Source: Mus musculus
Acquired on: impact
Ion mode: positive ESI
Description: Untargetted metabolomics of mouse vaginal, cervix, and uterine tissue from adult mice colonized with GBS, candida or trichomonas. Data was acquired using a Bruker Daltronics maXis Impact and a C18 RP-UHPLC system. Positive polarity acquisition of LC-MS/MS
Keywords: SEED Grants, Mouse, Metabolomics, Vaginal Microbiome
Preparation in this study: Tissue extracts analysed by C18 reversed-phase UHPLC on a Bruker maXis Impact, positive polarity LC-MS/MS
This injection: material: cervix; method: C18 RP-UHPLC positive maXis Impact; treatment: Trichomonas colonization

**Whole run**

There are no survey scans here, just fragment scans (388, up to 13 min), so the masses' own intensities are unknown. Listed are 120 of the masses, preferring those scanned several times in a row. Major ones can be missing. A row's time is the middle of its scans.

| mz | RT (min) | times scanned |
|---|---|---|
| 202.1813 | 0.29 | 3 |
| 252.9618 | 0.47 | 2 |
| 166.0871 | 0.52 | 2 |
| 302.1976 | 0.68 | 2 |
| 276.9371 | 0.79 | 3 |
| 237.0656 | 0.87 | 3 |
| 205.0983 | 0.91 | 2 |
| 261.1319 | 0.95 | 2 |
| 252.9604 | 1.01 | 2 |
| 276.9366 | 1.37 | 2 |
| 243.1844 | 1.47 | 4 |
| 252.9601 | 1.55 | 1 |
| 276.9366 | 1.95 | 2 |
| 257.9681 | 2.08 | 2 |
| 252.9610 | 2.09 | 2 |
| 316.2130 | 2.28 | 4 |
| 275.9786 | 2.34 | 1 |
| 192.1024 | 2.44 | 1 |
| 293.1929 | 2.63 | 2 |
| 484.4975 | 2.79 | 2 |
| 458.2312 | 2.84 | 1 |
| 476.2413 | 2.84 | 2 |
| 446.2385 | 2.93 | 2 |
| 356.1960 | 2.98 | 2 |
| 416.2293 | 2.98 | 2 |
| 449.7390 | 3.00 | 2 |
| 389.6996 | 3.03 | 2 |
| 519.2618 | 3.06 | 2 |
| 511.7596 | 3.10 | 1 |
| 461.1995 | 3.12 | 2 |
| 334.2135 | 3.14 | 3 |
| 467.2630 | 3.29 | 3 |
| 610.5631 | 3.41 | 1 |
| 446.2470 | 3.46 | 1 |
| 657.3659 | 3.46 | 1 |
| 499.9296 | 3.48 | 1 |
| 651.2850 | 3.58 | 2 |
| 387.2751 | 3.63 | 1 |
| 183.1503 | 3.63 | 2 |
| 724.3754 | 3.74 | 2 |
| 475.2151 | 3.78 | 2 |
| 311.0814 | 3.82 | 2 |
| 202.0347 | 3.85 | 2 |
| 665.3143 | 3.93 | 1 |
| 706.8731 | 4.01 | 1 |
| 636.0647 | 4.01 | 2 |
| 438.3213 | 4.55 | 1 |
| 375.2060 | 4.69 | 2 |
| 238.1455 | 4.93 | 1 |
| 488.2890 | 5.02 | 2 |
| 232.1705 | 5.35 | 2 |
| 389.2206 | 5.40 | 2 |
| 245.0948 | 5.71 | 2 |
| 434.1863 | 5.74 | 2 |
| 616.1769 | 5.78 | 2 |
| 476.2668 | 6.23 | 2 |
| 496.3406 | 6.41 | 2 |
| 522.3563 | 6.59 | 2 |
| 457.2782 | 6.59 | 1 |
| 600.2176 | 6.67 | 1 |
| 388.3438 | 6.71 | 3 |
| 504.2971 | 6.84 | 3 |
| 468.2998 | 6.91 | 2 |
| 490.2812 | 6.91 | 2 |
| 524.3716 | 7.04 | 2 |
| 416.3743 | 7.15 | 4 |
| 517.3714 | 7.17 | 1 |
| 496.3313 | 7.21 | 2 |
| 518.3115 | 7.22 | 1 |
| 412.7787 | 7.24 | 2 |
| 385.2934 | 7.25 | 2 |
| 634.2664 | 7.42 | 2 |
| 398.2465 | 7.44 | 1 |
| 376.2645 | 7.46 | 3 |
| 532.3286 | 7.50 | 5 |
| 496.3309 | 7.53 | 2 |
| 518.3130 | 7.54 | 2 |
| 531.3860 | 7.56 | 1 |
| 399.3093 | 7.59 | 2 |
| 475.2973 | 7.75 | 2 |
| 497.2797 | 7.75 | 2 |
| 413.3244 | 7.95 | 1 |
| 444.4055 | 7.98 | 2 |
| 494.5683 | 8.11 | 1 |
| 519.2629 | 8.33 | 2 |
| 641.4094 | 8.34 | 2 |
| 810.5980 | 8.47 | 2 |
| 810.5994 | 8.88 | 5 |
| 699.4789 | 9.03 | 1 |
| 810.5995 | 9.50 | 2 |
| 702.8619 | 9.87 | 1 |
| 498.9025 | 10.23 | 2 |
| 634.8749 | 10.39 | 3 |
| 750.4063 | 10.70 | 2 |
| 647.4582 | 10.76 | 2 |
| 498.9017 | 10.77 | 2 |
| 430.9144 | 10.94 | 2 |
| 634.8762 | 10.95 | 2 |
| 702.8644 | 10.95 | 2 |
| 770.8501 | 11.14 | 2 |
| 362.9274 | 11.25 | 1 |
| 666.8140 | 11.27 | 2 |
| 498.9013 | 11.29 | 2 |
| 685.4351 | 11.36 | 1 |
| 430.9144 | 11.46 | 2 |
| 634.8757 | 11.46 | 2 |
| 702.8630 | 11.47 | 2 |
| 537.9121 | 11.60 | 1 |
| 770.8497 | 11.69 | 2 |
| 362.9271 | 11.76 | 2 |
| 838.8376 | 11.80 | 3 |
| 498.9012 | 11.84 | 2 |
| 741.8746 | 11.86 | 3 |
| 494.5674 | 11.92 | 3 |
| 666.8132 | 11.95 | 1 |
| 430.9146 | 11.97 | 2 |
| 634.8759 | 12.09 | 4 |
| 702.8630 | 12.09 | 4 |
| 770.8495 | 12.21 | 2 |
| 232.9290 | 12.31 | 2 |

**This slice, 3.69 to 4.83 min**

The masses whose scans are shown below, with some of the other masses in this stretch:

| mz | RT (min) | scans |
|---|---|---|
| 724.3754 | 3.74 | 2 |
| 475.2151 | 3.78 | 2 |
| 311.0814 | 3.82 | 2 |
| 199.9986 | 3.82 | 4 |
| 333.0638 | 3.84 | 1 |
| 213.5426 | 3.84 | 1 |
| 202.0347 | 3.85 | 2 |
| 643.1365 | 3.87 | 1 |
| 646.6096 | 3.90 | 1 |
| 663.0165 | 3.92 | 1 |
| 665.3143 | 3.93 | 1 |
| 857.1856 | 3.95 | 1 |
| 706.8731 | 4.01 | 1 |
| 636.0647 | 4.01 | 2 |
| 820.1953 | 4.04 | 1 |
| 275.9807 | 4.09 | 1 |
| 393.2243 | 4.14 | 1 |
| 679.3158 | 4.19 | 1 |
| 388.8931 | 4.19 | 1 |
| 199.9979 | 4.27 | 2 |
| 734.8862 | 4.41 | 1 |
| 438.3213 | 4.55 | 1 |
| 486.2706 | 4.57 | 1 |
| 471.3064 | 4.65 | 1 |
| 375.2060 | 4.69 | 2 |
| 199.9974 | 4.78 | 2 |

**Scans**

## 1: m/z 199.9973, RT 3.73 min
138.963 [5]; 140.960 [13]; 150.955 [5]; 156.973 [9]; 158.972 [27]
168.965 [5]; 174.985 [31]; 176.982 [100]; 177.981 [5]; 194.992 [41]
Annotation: Reads as inorganic or metal-containing ion. Confidence 0.80.

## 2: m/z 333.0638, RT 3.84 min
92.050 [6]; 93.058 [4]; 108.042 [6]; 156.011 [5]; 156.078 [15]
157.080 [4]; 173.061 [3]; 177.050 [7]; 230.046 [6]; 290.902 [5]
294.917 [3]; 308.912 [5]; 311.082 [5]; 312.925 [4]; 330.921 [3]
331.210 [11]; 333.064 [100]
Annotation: The ion is C12H14N4NaO4S+. A better scan would help confirm this.

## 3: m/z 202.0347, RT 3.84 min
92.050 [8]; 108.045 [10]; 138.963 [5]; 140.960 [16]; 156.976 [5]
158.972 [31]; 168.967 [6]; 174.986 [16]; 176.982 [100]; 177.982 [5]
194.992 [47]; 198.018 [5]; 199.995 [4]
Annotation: Reads as inorganic or metal-containing ion. Confidence 0.80.

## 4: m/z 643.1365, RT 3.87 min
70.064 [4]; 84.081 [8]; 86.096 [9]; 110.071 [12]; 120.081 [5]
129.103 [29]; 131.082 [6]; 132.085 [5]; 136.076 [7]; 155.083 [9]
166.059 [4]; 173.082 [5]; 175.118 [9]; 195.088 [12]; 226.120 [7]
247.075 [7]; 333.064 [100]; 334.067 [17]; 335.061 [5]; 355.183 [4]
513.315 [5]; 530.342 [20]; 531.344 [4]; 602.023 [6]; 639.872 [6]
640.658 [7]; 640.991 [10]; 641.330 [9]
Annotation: Best ion formula, uncertain: C24H28N8NaO8S2+. A better scan would help confirm this. Confidence 0.78.
Annotated peaks: 70.064 C4H8N+; 84.081 C5H10N+; 86.096 C5H12N+; 110.071 C5H8N3+; 120.081 C8H10N+; 129.103 C6H13N2O+; 131.082 C5H11N2O2+; 132.085 C6H14NS+; 136.076 C8H10NO+; 155.083 C7H11N2O2+; 166.059 C5H9N3NaO2+

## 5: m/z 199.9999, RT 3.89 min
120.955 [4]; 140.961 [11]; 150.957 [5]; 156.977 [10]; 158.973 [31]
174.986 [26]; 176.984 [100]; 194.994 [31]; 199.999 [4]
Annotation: Reads as inorganic or metal-containing ion. Confidence 0.80.

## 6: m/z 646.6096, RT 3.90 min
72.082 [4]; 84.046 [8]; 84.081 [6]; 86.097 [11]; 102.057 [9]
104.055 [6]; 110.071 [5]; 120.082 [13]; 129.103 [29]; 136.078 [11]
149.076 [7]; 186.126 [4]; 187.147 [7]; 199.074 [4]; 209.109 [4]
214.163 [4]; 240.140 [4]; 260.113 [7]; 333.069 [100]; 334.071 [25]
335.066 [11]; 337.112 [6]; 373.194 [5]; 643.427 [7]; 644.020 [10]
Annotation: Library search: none. No formula scored well. By mass alone: 129.103 C6H13N2O+, 110.071 C5H8N3+, 86.097 C5H12N+, 84.081 C5H10N+, 84.046 C4H6NO+.

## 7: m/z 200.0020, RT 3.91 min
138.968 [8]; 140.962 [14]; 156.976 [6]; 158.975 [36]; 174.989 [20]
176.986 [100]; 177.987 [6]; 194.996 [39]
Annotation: Reads as inorganic or metal-containing ion. Confidence 0.80.

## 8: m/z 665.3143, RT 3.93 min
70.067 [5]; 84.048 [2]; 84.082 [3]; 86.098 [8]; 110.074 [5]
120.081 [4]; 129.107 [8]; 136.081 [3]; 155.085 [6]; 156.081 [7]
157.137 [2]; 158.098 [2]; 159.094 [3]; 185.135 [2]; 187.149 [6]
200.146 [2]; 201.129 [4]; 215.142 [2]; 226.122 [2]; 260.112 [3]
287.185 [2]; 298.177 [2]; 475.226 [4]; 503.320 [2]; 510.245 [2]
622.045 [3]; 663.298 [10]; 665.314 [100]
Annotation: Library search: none. No formula scored well. By mass alone: 158.098 C11H12N+, 156.081 C11H10N+, 120.081 C8H10N+, 86.098 C5H12N+, 84.082 C5H10N+.

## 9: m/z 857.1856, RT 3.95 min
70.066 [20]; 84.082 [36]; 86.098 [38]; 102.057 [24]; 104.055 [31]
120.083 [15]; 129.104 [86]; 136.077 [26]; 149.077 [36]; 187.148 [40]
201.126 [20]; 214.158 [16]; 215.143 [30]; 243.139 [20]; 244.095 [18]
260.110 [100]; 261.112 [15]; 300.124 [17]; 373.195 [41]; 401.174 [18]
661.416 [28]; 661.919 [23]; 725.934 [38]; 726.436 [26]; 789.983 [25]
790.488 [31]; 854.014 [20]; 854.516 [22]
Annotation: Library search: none. No formula scored well. By mass alone: 136.077 C8H10NO+, 70.066 C4H8N+.

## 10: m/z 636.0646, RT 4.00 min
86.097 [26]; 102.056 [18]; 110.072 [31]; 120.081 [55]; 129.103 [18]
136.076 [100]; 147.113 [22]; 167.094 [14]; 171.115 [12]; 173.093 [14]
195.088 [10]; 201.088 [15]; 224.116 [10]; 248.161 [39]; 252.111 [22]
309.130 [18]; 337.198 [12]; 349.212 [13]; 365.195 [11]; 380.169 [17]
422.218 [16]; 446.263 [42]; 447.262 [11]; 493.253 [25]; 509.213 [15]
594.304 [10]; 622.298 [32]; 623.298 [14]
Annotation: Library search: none. No formula scored well. By mass alone: 147.113 C6H15N2O2+, 120.081 C8H10N+, 102.056 C4H8NO2+, 86.097 C5H12N+.

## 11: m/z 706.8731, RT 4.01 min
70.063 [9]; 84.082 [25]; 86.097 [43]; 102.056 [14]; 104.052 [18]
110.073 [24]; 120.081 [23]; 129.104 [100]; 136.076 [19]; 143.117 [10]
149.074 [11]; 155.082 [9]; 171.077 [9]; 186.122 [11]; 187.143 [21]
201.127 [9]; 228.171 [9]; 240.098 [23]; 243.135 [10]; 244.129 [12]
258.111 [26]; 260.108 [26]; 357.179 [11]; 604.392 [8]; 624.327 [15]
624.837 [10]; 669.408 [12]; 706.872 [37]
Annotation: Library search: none. No formula scored well. By mass alone: 129.104 C6H13N2O+, 120.081 C8H10N+, 102.056 C4H8NO2+, 86.097 C5H12N+, 84.082 C5H10N+.

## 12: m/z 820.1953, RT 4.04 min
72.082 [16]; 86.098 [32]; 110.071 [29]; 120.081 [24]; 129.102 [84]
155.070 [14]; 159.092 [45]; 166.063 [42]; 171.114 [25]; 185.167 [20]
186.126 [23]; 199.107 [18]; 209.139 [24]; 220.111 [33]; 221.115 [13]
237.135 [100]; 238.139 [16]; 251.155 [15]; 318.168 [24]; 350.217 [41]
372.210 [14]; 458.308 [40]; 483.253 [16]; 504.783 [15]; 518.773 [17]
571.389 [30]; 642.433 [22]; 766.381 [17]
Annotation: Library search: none. No formula scored well. By mass alone: 159.092 C10H11N2+, 120.081 C8H10N+, 110.071 C5H8N3+, 72.082 C4H10N+.

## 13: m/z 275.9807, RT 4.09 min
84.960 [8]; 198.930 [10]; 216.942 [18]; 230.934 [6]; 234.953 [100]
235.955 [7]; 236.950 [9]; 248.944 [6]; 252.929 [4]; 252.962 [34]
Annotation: Reads as inorganic or metal-containing ion. Confidence 0.80.

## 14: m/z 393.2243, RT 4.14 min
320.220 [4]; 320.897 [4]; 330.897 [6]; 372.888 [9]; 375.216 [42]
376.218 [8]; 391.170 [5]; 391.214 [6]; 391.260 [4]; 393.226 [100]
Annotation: Likely formula C20H34O6 ([M+Na]+, ion C20H34NaO6+). Confidence 0.70.
Structure candidates for C20H34O6 [M+Na]+, most likely first: 46% 6-keto-PGF1a, CCCCCC(O)C=CC1C(O)CC(O)C1CC(=O)CCCCC(=O)O; 54% something else
Annotated peaks: 375.216 C20H32NaO5+ (H2O lost); 393.226 C20H34NaO6+ precursor

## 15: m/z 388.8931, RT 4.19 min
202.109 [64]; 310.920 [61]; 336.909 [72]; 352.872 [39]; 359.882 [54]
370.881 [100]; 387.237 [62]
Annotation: Reads as inorganic or metal-containing ion. A better scan would help confirm this. Confidence 0.77.

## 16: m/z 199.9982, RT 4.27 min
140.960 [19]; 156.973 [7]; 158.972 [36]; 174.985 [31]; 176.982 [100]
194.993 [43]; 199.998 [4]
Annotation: Reads as inorganic or metal-containing ion. Confidence 0.80.

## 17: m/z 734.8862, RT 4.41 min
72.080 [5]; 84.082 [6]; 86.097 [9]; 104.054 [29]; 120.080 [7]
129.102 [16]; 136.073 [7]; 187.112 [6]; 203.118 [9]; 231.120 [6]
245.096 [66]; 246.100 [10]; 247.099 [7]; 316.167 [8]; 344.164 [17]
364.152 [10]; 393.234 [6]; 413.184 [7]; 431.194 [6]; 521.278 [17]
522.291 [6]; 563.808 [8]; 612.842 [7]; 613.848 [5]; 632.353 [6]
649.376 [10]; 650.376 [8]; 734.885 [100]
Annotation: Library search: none. No formula scored well. By mass alone: 86.097 C5H12N+, 84.082 C5H10N+, 72.080 C4H10N+.

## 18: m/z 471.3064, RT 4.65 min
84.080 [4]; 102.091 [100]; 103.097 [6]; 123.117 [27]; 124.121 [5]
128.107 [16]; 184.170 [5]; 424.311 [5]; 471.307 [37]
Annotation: Likely formula C24H42N2O7 ([M+H]+, ion C24H43N2O7+). Confidence 0.80.
Annotated peaks: 84.080 C5H10N+; 102.091 C5H12NO+; 123.117 C9H15+; 128.107 C7H14NO+; 184.170 C11H22NO+; 471.307 C24H43N2O7+ precursor

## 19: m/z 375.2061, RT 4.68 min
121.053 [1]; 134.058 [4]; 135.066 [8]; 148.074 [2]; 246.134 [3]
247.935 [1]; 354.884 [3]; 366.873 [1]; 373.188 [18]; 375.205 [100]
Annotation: Best ion formula, uncertain: C24H27N2O2+. A better scan would help confirm this.

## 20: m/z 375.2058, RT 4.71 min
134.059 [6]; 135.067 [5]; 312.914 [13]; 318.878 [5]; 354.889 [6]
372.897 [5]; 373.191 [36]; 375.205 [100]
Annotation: Best ion formula, uncertain: C24H27N2O2+. A better scan would help confirm this.

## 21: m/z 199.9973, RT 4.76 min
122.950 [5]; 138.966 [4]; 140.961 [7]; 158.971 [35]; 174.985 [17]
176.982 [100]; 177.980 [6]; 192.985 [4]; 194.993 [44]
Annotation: Reads as inorganic or metal-containing ion. Confidence 0.80.

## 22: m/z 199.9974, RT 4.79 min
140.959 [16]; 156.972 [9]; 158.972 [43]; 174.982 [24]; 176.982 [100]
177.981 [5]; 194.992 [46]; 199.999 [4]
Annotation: Reads as inorganic or metal-containing ion. Confidence 0.80.

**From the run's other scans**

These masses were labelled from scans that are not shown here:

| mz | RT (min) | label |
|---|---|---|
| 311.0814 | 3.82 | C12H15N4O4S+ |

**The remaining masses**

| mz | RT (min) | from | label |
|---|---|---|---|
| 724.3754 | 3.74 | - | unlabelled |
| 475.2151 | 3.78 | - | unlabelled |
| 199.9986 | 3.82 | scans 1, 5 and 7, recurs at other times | probably an inorganic or metal-containing ion (perhaps background, or a peak's tail) |
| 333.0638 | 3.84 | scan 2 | probably C12H14N4NaO4S+ |
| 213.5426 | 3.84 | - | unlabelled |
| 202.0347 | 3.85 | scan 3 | probably an inorganic or metal-containing ion |
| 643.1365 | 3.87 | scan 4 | tentatively C24H28N8NaO8S2+ |
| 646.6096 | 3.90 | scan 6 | unlabelled |
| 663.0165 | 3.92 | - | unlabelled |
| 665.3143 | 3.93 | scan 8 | unlabelled |
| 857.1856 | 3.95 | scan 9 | unlabelled |
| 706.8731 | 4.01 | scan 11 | unlabelled |
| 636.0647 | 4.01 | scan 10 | unlabelled |
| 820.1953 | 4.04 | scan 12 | unlabelled |
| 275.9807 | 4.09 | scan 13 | probably an inorganic or metal-containing ion |
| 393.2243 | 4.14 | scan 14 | probably C20H34O6 [M+Na]+ |
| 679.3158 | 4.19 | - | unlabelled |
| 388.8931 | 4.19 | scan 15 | probably an inorganic or metal-containing ion |
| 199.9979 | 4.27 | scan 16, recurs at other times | probably an inorganic or metal-containing ion (perhaps background, or a peak's tail) |
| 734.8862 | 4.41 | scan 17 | unlabelled |
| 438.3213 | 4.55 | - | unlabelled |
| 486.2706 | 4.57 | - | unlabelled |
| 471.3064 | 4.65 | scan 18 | probably C24H42N2O7 [M+H]+ |
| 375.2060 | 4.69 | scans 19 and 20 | tentatively C24H27N2O2+ |
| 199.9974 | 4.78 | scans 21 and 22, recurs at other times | probably an inorganic or metal-containing ion (perhaps background, or a peak's tail) |